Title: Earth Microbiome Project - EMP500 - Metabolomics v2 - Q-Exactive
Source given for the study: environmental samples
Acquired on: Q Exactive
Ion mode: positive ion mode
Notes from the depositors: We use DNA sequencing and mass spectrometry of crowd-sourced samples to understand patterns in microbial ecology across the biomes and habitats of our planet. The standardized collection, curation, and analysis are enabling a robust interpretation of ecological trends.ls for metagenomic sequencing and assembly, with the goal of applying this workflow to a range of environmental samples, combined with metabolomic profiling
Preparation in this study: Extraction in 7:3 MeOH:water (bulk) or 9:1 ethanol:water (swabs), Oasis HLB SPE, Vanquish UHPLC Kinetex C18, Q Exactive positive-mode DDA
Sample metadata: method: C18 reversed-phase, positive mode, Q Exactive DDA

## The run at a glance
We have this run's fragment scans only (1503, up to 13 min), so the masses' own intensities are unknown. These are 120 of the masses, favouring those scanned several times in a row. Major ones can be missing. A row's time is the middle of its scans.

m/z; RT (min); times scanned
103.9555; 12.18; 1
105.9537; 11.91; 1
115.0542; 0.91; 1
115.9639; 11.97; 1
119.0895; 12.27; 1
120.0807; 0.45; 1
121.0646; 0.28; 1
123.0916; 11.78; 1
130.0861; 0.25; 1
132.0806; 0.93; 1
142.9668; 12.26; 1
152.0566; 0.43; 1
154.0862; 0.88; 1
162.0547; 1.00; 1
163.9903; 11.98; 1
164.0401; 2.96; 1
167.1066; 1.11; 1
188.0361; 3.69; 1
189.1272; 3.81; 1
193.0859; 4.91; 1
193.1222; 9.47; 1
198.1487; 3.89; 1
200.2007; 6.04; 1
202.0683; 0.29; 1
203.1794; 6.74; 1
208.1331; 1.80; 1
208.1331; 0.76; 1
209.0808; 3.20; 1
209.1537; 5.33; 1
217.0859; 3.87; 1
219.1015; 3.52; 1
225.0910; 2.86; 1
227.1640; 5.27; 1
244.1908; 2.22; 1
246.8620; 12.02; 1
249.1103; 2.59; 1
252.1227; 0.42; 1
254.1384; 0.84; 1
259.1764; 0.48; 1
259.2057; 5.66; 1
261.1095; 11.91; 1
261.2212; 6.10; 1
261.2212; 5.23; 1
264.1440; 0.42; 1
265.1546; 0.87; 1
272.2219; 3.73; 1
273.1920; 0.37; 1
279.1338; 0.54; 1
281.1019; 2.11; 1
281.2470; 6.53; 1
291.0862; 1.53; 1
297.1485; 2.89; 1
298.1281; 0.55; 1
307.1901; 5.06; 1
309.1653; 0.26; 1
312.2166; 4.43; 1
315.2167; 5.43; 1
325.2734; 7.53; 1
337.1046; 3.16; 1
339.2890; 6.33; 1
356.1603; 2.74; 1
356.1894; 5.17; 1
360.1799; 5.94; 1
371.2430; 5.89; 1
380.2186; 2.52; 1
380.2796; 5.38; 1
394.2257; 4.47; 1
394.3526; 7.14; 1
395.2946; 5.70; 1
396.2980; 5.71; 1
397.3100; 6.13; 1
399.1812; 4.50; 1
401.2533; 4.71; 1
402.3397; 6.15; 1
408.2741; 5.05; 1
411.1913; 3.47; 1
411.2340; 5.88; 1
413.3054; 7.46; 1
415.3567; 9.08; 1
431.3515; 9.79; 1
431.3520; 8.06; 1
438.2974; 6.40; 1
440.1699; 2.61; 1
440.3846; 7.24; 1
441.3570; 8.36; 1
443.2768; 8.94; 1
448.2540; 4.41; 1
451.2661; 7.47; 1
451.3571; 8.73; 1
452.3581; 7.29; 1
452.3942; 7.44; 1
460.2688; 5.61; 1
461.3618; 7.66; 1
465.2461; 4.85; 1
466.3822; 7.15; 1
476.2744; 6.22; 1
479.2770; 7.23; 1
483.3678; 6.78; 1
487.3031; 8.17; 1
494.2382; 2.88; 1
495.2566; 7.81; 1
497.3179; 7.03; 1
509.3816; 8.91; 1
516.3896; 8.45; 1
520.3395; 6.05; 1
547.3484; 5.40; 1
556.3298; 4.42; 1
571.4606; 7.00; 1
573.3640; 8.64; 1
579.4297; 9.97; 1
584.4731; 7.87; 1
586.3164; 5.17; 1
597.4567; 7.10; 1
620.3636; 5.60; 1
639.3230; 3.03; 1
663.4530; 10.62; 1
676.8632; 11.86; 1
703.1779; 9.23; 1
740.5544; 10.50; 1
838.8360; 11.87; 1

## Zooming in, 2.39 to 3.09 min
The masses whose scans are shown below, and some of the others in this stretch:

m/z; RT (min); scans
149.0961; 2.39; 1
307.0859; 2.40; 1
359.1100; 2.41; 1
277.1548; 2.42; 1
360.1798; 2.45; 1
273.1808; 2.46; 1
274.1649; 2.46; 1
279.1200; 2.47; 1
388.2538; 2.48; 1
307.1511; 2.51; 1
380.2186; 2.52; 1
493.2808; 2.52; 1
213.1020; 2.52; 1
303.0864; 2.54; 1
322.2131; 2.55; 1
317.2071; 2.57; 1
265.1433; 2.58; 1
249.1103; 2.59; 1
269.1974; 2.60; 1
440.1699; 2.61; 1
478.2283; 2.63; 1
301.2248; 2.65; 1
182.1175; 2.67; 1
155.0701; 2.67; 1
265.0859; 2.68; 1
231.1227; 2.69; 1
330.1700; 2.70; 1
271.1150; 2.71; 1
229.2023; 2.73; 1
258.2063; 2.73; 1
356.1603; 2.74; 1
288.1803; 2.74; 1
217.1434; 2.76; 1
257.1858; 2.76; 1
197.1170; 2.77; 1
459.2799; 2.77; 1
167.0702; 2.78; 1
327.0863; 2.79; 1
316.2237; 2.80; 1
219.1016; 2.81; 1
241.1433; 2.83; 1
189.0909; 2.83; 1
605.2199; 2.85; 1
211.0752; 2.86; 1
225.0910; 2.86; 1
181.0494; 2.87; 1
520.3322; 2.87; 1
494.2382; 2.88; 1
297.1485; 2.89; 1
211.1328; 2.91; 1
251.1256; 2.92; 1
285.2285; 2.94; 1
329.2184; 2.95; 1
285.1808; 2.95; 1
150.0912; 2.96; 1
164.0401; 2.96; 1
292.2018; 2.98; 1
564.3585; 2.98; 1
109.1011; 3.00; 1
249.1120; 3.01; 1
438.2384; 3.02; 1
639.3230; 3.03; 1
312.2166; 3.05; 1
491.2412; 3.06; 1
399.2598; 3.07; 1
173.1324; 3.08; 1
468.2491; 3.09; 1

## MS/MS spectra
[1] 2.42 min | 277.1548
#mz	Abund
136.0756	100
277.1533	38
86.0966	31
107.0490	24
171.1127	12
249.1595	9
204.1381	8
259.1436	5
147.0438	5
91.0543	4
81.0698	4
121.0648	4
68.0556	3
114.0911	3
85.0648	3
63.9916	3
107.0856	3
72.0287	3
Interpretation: [M+H]+, C15H20N2O3, CC(C)CC1NC(=O)C(Cc2ccc(O)cc2)NC1=O, Cyclo(Tyr-Leu) [level 2] Isomers are not excluded. Class: Carboxylic acids and derivatives.
Peak assignments:
  81.0698 = C6H9+
  86.0966 = C5H12N+
  91.0543 = C7H7+
  107.0490 = C7H7O+
  114.0911 = C6H12NO+
  121.0648 = C8H9O+
  136.0756 = C8H10NO+
  147.0438 = C9H7O2+
  171.1127 = C8H15N2O2+
  204.1381 = C13H18NO+ (loss of C2H3NO2)
  249.1595 = C14H21N2O2+ (loss of CO)
  277.1533 = C15H21N2O3+ precursor

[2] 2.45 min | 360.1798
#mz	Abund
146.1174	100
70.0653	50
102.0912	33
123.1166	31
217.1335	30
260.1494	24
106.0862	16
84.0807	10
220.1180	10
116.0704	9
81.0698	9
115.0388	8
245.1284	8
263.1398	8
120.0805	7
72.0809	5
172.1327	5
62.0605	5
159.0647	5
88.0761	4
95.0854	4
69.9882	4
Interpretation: Best ion formula, uncertain: C20H26NO5+.
Peak assignments:
  62.0605 = C2H8NO+
  70.0653 = C4H8N+
  72.0809 = C4H10N+
  81.0698 = C6H9+
  84.0807 = C5H10N+
  88.0761 = C4H10NO+
  102.0912 = C5H12NO+
  106.0862 = C4H12NO2+
  115.0388 = C5H7O3+
  116.0704 = C5H10NO2+
  120.0805 = C8H10N+
  123.1166 = C9H15+
  146.1174 = C7H16NO2+
  159.0647 = C7H11O4+
  172.1327 = C9H18NO2+
  220.1180 = C9H18NO5+
  260.1494 = C12H22NO5+

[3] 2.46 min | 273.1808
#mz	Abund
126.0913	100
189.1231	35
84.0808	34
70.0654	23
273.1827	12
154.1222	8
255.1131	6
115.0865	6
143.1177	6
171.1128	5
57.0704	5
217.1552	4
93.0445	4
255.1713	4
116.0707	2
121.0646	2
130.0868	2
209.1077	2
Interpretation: Ion C13H25N2O4+, likely [M+H]+ of C13H24N2O4; structure open. Likely class: Carboxylic acids and derivatives.
Candidates for C13H24N2O4 [M+H]+, with the chance of each:
  CCCCC(=O)NC(CCCCNC(C)=O)C(=O)O (in silico) (15%)
  2-acetamido-6-(pentanoylamino)hexanoic acid, CCCCC(=O)NCCCCC(NC(C)=O)C(=O)O (10%)
  CC(=O)NCCCCC(NC(=O)CC(C)C)C(=O)O (in silico) (3%)
  none of these (72%)
Peak assignments:
  57.0704 = C4H9+
  70.0654 = C4H8N+
  84.0808 = C5H10N+
  115.0865 = C5H11N2O+
  126.0913 = C7H12NO+
  143.1177 = C7H15N2O+
  154.1222 = C9H16NO+
  171.1128 = C8H15N2O2+
  189.1231 = C8H17N2O3+ (loss of C5H8O)
  217.1552 = C10H21N2O3+ (loss of C3H4O)
  273.1827 = C13H25N2O4+ precursor

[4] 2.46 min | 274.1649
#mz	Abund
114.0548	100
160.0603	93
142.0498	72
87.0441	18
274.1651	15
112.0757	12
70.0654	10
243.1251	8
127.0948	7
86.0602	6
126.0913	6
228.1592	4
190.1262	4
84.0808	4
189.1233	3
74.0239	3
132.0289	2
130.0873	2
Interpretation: Ion C13H24NO5+, likely [M+H]+ of C13H23NO5; structure open. Likely class: Carboxylic acids and derivatives.
Candidates for C13H23NO5 [M+H]+, with the chance of each:
  CCCCCC(=O)CC(NCCCC(=O)O)C(=O)O (in silico) (21%)
  none of these (79%)
Peak assignments:
  70.0654 = C4H8N+
  86.0602 = C4H8NO+
  87.0441 = C4H7O2+
  112.0757 = C6H10NO+
  114.0548 = C5H8NO2+
  126.0913 = C7H12NO+
  142.0498 = C6H8NO3+
  160.0603 = C6H10NO4+
  274.1651 = C13H24NO5+ precursor

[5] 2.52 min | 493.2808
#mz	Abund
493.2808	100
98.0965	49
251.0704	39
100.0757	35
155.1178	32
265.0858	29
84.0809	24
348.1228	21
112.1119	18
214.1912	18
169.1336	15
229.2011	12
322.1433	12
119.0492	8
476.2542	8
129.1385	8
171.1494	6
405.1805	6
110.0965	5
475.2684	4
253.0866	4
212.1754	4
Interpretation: Ion C28H37N4O4+, likely [M+H]+ of C28H36N4O4; structure open.
Candidates for C28H36N4O4 [M+H]+, with the chance of each:
  O=C1C2c3cc(ccc3OC2c2ccc(O)cc2)C2CC(O)=NCCCN1CCCCNCCCN2 (26%)
  O=C1CC2NCCCNCCCCN(CCCN1)C(=O)C=Cc1ccc(O)c(c1)Oc1ccc2cc1 (17%)
  O=C1CC2NCCCCNCCCN(CCCN1)C(=O)C1c3cc2ccc3OC1c1ccc(O)cc1 (5%)
  O=C1CC2NCCCNCCCCN(CCCN1)C(=O)C1c3c(cccc32)OC1c1ccc(O)cc1 (4%)
  none of these (48%)
Peak assignments:
  84.0809 = C5H10N+
  98.0965 = C6H12N+
  100.0757 = C5H10NO+
  110.0965 = C7H12N+
  112.1119 = C7H14N+
  119.0492 = C8H7O+
  129.1385 = C7H17N2+
  155.1178 = C8H15N2O+
  169.1336 = C9H17N2O+
  171.1494 = C9H19N2O+
  212.1754 = C11H22N3O+
  214.1912 = C11H24N3O+
  251.0704 = C16H11O3+
  253.0866 = C16H13O3+
  265.0858 = C17H13O3+
  322.1433 = C20H20NO3+
  348.1228 = C21H18NO4+
  405.1805 = C24H25N2O4+ (loss of C4H12N2)
  476.2542 = C28H34N3O4+ (loss of NH3)
  493.2808 = C28H37N4O4+ precursor

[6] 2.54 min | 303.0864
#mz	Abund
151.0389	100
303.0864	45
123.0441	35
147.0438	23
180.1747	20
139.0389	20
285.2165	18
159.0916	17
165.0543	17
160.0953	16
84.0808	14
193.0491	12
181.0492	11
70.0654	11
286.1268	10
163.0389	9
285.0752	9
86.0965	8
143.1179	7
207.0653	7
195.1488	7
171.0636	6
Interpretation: Small ions: 143.1179 C7H15N2O+, 139.0389 C7H7O3+, 123.0441 C7H7O2+, 86.0965 C5H12N+, 84.0808 C5H10N+, 70.0654 C4H8N+. Tentative formulas, best first: C8H21N2O6P2+ 0.15. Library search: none.

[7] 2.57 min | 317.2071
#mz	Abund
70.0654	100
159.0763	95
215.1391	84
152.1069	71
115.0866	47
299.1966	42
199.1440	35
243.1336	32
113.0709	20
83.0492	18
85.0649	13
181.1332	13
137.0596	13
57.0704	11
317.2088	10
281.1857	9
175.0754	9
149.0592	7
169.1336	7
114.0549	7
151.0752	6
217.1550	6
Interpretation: Ion C15H29N2O5+, likely [M+H]+ of C15H28N2O5; structure open.
Peak assignments:
  57.0704 = C4H9+
  70.0654 = C4H8N+
  83.0492 = C5H7O+
  85.0649 = C5H9O+
  113.0709 = C5H9N2O+
  114.0549 = C5H8NO2+
  115.0866 = C5H11N2O+
  137.0596 = C8H9O2+
  149.0592 = C9H9O2+
  151.0752 = C9H11O2+
  152.1069 = C9H14NO+
  159.0763 = C6H11N2O3+
  169.1336 = C9H17N2O+
  181.1332 = C10H17N2O+
  199.1440 = C10H19N2O2+
  215.1391 = C10H19N2O3+
  217.1550 = C10H21N2O3+
  243.1336 = C11H19N2O4+ (loss of C4H10O)
  281.1857 = C15H25N2O3+ (loss of 2 H2O)
  299.1966 = C15H27N2O4+ (loss of H2O)
  317.2088 = C15H29N2O5+ precursor

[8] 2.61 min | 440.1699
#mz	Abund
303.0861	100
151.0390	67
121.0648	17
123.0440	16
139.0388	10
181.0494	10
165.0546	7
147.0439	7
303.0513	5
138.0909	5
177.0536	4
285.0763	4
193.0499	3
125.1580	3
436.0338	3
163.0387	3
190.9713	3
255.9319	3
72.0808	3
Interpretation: The ion is C24H26NO7+.
Peak assignments:
  121.0648 = C8H9O+
  123.0440 = C7H7O2+
  138.0909 = C8H12NO+
  139.0388 = C7H7O3+
  147.0439 = C9H7O2+
  151.0390 = C8H7O3+
  165.0546 = C9H9O3+
  181.0494 = C9H9O4+
  303.0861 = C16H15O6+

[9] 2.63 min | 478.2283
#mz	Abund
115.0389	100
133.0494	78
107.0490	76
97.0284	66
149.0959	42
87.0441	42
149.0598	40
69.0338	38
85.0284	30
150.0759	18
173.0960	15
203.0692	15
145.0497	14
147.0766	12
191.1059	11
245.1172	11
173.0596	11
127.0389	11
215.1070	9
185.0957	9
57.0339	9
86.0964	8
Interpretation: The ion is C21H36NO11+. Likely class: Fatty Acyls.
Peak assignments:
  57.0339 = C3H5O+
  69.0338 = C4H5O+
  85.0284 = C4H5O2+
  87.0441 = C4H7O2+
  97.0284 = C5H5O2+
  107.0490 = C7H7O+
  115.0389 = C5H7O3+
  127.0389 = C6H7O3+
  133.0494 = C5H9O4+
  145.0497 = C6H9O4+
  149.0598 = C9H9O2+
  149.0959 = C10H13O+
  150.0759 = C5H12NO4+
  173.0596 = C11H9O2+
  173.0960 = C12H13O+
  185.0957 = C13H13O+
  191.1059 = C12H15O2+
  203.0692 = C12H11O3+
  215.1070 = C14H15O2+
  245.1172 = C15H17O3+

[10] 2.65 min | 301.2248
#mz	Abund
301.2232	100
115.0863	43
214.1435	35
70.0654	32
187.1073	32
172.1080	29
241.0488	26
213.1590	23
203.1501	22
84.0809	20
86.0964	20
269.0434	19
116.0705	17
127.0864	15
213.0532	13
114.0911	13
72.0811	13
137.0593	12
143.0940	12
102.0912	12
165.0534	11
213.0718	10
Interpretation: Small ions: 172.1080 C7H14N3O2+, 127.0864 C6H11N2O+, 116.0705 C5H10NO2+, 115.0863 C5H11N2O+, 114.0911 C6H12NO+, 102.0912 C5H12NO+, 86.0964 C5H12N+, 84.0809 C5H10N+, 72.0811 C4H10N+, 70.0654 C4H8N+. Formula: undetermined. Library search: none.

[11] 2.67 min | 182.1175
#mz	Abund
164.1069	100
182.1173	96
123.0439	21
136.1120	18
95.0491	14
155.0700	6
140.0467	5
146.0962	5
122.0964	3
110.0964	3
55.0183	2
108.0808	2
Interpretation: Ion C10H16NO2+, likely [M+H]+ of C10H15NO2; structure open.
Peak assignments:
  95.0491 = C6H7O+ (loss of C4H9NO)
  123.0439 = C7H7O2+ (loss of C3H9N)
  136.1120 = C9H14N+ (loss of CH2O2)
  146.0962 = C10H12N+ (loss of 2 H2O)
  164.1069 = C10H14NO+ (loss of H2O)
  182.1173 = C10H16NO2+ precursor

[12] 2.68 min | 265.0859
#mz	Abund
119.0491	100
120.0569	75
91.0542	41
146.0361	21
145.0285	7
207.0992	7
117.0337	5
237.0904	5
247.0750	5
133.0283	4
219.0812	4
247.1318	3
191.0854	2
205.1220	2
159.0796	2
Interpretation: The ion is C17H13O3+.
Peak assignments:
  91.0542 = C7H7+
  117.0337 = C8H5O+
  119.0491 = C8H7O+
  120.0569 = C8H8O+•
  145.0285 = C9H5O2+
  146.0361 = C9H6O2+•
  237.0904 = C16H13O2+ (loss of CO)
  247.0750 = C17H11O2+ (loss of H2O)

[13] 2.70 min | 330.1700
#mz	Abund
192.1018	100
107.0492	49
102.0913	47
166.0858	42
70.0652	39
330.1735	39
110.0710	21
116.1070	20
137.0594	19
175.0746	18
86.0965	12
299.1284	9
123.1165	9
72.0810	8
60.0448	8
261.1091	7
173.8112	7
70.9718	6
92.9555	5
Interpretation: The ion is C19H24NO4+. Likely class: Isoquinolines and derivatives.
Peak assignments:
  60.0448 = C2H6NO+
  70.0652 = C4H8N+
  72.0810 = C4H10N+
  86.0965 = C5H12N+
  102.0913 = C5H12NO+
  107.0492 = C7H7O+
  116.1070 = C6H14NO+
  123.1165 = C9H15+
  137.0594 = C8H9O2+
  166.0858 = C9H12NO2+
  175.0746 = C11H11O2+
  192.1018 = C11H14NO2+
  299.1284 = C18H19O4+ (loss of CH5N)
  330.1735 = C19H24NO4+ precursor

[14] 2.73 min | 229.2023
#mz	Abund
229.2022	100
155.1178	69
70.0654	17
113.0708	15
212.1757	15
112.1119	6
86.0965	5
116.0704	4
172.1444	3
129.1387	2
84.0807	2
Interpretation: Ion C11H25N4O+, likely [M+H]+ of C11H24N4O; structure open.
Candidates for C11H24N4O [M+H]+, with the chance of each:
  NCCCNCCCCN1CCCNC1=O (in silico) (15%)
  N-(3-aminopropyl)-N'-(3-isocyanatopropyl)butane-1,4-diamine, NCCCNCCCCNCCCN=C=O (3%)
  none of these (82%)
Peak assignments:
  70.0654 = C4H8N+
  86.0965 = C5H12N+
  112.1119 = C7H14N+
  113.0708 = C5H9N2O+
  155.1178 = C8H15N2O+ (loss of C3H10N2)
  172.1444 = C8H18N3O+ (loss of C3H7N)
  212.1757 = C11H22N3O+ (loss of NH3)
  229.2022 = C11H25N4O+ precursor

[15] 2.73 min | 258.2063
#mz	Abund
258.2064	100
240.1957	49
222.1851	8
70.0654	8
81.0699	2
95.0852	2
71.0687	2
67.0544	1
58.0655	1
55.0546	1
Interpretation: Ion C14H28NO3+, likely [M+H]+ of C14H27NO3; structure open.
Candidates for C14H27NO3 [M+H]+, with the chance of each:
  CC1NC(CCCCCCCC(=O)O)CCC1O (21%)
  none of these (79%)
Peak assignments:
  70.0654 = C4H8N+
  81.0699 = C6H9+
  222.1851 = C14H24NO+ (loss of 2 H2O)
  240.1957 = C14H26NO2+ (loss of H2O)
  258.2064 = C14H28NO3+ precursor

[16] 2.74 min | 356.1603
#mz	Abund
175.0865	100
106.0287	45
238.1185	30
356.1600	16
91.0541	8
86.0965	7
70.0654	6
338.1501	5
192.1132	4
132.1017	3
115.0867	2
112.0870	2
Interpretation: Ion C19H22N3O4+, likely [M+H]+ of C19H21N3O4; structure open.
Peak assignments:
  70.0654 = C4H8N+
  86.0965 = C5H12N+
  91.0541 = C7H7+
  106.0287 = C6H4NO+
  175.0865 = C10H11N2O+
  238.1185 = C11H16N3O3+
  338.1501 = C19H20N3O3+ (loss of H2O)
  356.1600 = C19H22N3O4+ precursor

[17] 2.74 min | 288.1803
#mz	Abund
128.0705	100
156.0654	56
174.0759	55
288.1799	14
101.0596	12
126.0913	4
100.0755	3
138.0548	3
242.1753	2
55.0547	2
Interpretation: Ion C14H26NO5+, likely [M+H]+ of C14H25NO5; structure open. Likely class: Carboxylic acids and derivatives.
Peak assignments:
  101.0596 = C5H9O2+
  126.0913 = C7H12NO+
  128.0705 = C6H10NO2+
  156.0654 = C7H10NO3+
  174.0759 = C7H12NO4+
  288.1799 = C14H26NO5+ precursor

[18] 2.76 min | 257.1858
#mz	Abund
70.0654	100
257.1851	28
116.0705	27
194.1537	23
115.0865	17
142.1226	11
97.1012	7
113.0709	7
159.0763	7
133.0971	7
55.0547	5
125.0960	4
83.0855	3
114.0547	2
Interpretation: The ion is C13H25N2O3+. Likely class: Carboxylic acids and derivatives.
Peak assignments:
  55.0547 = C4H7+
  70.0654 = C4H8N+
  97.1012 = C7H13+
  113.0709 = C5H9N2O+
  115.0865 = C5H11N2O+
  116.0705 = C5H10NO2+
  125.0960 = C8H13O+
  133.0971 = C5H13N2O2+
  142.1226 = C8H16NO+
  159.0763 = C6H11N2O3+ (loss of C7H14)
  194.1537 = C12H20NO+ (loss of CH5NO2)
  257.1851 = C13H25N2O3+ precursor

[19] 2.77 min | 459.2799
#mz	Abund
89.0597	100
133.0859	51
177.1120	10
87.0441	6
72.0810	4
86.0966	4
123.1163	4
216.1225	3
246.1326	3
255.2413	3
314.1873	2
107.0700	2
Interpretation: C20H42O11, seen as [M+H]+; assigned to decaethylene glycol, OCCOCCOCCOCCOCCOCCOCCOCCOCCOCCO. Likely class: Organooxygen compounds.
Candidates for C20H42O11 [M+H]+, with the chance of each:
  decaethylene glycol, OCCOCCOCCOCCOCCOCCOCCOCCOCCOCCO (90%)
  none of these (10%)
Peak assignments:
  87.0441 = C4H7O2+
  89.0597 = C4H9O2+
  133.0859 = C6H13O3+
  177.1120 = C8H17O4+

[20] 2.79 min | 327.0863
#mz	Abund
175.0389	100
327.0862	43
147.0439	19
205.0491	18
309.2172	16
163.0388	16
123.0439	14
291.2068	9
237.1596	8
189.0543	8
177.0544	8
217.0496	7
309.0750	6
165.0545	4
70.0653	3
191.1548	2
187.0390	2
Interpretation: The ion is C18H15O6+. Likely class: Flavonoids.
Peak assignments:
  123.0439 = C7H7O2+
  147.0439 = C9H7O2+
  163.0388 = C9H7O3+
  175.0389 = C10H7O3+
  177.0544 = C10H9O3+
  189.0543 = C11H9O3+
  205.0491 = C11H9O4+
  217.0496 = C12H9O4+
  309.0750 = C18H13O5+ (loss of H2O)
  327.0862 = C18H15O6+ precursor

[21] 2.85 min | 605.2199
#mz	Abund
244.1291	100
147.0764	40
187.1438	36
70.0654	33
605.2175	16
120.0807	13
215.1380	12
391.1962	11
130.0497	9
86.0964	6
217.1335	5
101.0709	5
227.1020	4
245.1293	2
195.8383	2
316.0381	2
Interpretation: Small ions: 147.0764 C5H11N2O3+, 130.0497 C5H8NO3+, 120.0807 C8H10N+, 86.0964 C5H12N+, 70.0654 C4H8N+. Tentative formulas, best first: C26H33N6O11+ 0.11. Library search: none.

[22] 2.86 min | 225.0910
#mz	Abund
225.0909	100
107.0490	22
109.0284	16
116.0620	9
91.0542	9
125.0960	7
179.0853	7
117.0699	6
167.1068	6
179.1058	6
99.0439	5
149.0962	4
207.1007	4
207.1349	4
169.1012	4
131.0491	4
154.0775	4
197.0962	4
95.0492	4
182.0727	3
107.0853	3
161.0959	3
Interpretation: The ion is C15H13O2+.
Peak assignments:
  91.0542 = C7H7+
  95.0492 = C6H7O+
  99.0439 = C5H7O2+
  107.0490 = C7H7O+
  109.0284 = C6H5O2+
  116.0620 = C9H8+•
  117.0699 = C9H9+
  131.0491 = C9H7O+ (loss of C6H6O)
  154.0775 = C12H10+•
  169.1012 = C13H13+ (loss of C2O2)
  179.0853 = C14H11+ (loss of CH2O2)
  182.0727 = C13H10O+•
  197.0962 = C14H13O+ (loss of CO)
  225.0909 = C15H13O2+ precursor

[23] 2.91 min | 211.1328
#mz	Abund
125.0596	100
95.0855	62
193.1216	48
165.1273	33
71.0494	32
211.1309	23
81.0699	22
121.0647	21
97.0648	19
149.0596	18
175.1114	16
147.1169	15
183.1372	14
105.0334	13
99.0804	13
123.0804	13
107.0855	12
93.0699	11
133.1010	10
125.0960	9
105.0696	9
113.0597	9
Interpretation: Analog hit: 2-(6-hydroxy-6-methyloctyl)-2H-furan-5-one | CCC(C)(O)CCCCCC1C=CC(=O)O1 | [M+H-H2O]+ | delta +1.9793 | +O -CH2. That gives C12H19O3+. The scaffold is a hypothesis.
Peak assignments:
  71.0494 = C4H7O+
  81.0699 = C6H9+
  93.0699 = C7H9+
  95.0855 = C7H11+
  97.0648 = C6H9O+
  99.0804 = C6H11O+
  105.0696 = C8H9+
  107.0855 = C8H11+
  113.0597 = C6H9O2+ (loss of C6H10O)
  121.0647 = C8H9O+ (loss of C4H10O2)
  123.0804 = C8H11O+ (loss of C4H8O2)
  125.0596 = C7H9O2+ (loss of C5H10O)
  125.0960 = C8H13O+ (loss of C4H6O2)
  133.1010 = C10H13+ (loss of C2H6O3)
  147.1169 = C11H15+ (loss of CH2O2 + H2O)
  165.1273 = C11H17O+ (loss of CH2O2)
  175.1114 = C12H15O+ (loss of 2 H2O)
  193.1216 = C12H17O2+ (loss of H2O)
  211.1309 = C12H19O3+ precursor

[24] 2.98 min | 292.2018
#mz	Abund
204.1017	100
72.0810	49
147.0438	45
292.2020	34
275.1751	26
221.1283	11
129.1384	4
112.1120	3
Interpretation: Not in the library, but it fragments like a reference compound (NCCCCNCCCNC(=O)C=Cc1ccccc1) offset by +15.9949 = +O. Ion C16H26N3O2+, neutral C16H25N3O2. Most simply an extra oxygen (hydroxylated or oxidized form), position undetermined. The link is tentative.
Peak assignments:
  72.0810 = C4H10N+
  112.1120 = C7H14N+
  147.0438 = C9H7O2+
  204.1017 = C12H14NO2+ (loss of C4H12N2)
  221.1283 = C12H17N2O2+ (loss of C4H9N)
  275.1751 = C16H23N2O2+ (loss of NH3)
  292.2020 = C16H26N3O2+ precursor

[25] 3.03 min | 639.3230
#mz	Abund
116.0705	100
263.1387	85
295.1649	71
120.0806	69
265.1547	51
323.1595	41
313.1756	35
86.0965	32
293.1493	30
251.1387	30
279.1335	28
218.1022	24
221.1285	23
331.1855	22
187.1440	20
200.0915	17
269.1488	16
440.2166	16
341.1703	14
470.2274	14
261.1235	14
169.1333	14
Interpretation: Ion C30H47N4O11+, likely [M+H]+ of C30H46N4O11; structure open. Likely class: Carboxylic acids and derivatives.
Candidates for C30H46N4O11 [M+H]+, with the chance of each:
  CC(C)CC(NC(=O)C(NCC(=O)C(O)C(O)C(O)CO)C(C)O)C(=O)NC(Cc1ccccc1)C(=O)N1CCCC1C(=O)O (in silico) (18%)
  none of these (82%)
Peak assignments:
  86.0965 = C5H12N+
  116.0705 = C5H10NO2+
  120.0806 = C8H10N+
  169.1333 = C9H17N2O+
  187.1440 = C9H19N2O2+
  200.0915 = C9H14NO4+
  218.1022 = C9H16NO5+
  221.1285 = C12H17N2O2+
  251.1387 = C13H19N2O3+
  261.1235 = C14H17N2O3+
  263.1387 = C14H19N2O3+
  265.1547 = C14H21N2O3+
  269.1488 = C13H21N2O4+
  279.1335 = C14H19N2O4+
  293.1493 = C15H21N2O4+
  295.1649 = C15H23N2O4+
  313.1756 = C15H25N2O5+
  323.1595 = C16H23N2O5+
  331.1855 = C15H27N2O6+
  341.1703 = C16H25N2O6+
  440.2166 = C21H32N2O8+•

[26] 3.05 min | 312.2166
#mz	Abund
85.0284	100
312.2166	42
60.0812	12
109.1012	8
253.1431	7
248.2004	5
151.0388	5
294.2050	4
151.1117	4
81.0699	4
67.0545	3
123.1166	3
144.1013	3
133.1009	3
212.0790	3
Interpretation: CAR 10:2, C17H29NO4, [M+H]+; acylcarnitine by its class-specific fragments.
Peak assignments:
  60.0812 = C3H10N+
  85.0284 = C4H5O2+
  109.1012 = C8H13+
  151.0388 = C8H7O3+
  248.2004 = C16H26NO+ (loss of CH2O2 + H2O)
  253.1431 = C14H21O4+ (loss of C3H9N)
  312.2166 = C17H30NO4+ precursor

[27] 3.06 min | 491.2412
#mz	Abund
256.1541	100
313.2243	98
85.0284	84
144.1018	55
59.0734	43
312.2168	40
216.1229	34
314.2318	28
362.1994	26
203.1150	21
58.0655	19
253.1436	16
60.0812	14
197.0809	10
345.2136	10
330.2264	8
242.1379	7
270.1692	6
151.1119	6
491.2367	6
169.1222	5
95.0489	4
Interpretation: Best ion formula, uncertain: C22H39N2O8S+.
Peak assignments:
  58.0655 = C3H8N+
  60.0812 = C3H10N+
  85.0284 = C4H5O2+
  95.0489 = C6H7O+
  144.1018 = C7H14NO2+
  151.1119 = C10H15O+
  169.1222 = C10H17O2+
  197.0809 = C10H13O4+
  216.1229 = C10H18NO4+
  242.1379 = C12H20NO4+
  253.1436 = C14H21O4+
  256.1541 = C13H22NO4+
  270.1692 = C14H24NO4+
  312.2168 = C17H30NO4+
  314.2318 = C17H32NO4+
  330.2264 = C17H32NO5+
  362.1994 = C17H32NO5S+
  491.2367 = C22H39N2O8S+ precursor

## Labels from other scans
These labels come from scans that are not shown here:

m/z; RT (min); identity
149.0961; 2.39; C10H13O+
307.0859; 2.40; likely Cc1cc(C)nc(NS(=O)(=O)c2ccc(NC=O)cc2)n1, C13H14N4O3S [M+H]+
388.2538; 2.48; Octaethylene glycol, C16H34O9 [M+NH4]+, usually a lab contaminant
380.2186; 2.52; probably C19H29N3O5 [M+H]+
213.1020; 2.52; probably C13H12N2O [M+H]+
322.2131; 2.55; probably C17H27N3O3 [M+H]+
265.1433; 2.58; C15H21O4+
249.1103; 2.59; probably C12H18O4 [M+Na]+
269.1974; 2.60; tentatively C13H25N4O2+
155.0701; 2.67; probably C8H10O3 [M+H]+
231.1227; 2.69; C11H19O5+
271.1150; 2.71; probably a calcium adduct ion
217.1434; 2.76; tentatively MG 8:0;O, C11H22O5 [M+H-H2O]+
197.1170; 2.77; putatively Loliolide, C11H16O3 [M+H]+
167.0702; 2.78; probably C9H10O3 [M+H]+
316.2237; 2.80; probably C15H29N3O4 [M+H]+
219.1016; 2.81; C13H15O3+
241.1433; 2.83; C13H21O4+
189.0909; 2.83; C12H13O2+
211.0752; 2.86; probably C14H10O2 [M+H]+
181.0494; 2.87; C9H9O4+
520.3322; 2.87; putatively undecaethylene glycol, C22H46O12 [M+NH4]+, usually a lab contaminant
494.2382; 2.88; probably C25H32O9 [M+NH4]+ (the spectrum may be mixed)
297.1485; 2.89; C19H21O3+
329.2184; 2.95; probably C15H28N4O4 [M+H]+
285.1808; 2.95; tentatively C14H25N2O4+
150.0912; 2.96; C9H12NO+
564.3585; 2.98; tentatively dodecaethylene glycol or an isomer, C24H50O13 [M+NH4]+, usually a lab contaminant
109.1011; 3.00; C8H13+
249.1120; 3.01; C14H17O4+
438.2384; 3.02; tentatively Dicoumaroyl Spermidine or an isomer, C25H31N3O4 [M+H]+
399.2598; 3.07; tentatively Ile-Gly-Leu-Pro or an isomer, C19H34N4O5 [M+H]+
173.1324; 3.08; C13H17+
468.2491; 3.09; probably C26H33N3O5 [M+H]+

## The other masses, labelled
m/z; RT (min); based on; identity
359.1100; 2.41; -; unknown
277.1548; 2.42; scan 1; putatively Cyclo(Tyr-Leu) or an isomer, C15H20N2O3 [M+H]+
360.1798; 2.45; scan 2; tentatively C20H26NO5+
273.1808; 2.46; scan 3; probably C13H24N2O4 [M+H]+
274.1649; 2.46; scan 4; probably C13H23NO5 [M+H]+
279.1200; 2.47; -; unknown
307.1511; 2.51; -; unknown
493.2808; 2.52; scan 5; probably C28H36N4O4 [M+H]+
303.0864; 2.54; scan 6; unknown
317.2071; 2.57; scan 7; probably C15H28N2O5 [M+H]+
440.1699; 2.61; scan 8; C24H26NO7+
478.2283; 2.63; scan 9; C21H36NO11+
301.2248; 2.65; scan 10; unknown
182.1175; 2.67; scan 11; probably C10H15NO2 [M+H]+
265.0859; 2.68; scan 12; C17H13O3+
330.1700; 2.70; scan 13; C19H24NO4+
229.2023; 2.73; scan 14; probably C11H24N4O [M+H]+
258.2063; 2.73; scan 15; probably C14H27NO3 [M+H]+
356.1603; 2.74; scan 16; probably C19H21N3O4 [M+H]+
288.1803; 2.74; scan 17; probably C14H25NO5 [M+H]+
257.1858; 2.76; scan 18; C13H25N2O3+
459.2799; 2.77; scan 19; decaethylene glycol, C20H42O11 [M+H]+, usually a lab contaminant
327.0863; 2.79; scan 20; C18H15O6+
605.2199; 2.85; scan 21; unknown
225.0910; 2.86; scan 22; C15H13O2+
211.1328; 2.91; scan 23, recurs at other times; C12H19O3+ (perhaps background, or a peak's tail)
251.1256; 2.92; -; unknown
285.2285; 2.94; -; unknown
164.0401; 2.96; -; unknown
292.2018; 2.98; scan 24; C16H26N3O2+
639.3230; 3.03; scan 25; probably C30H46N4O11 [M+H]+
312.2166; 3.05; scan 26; CAR 10:2, C17H29NO4 [M+H]+
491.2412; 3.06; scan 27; tentatively C22H39N2O8S+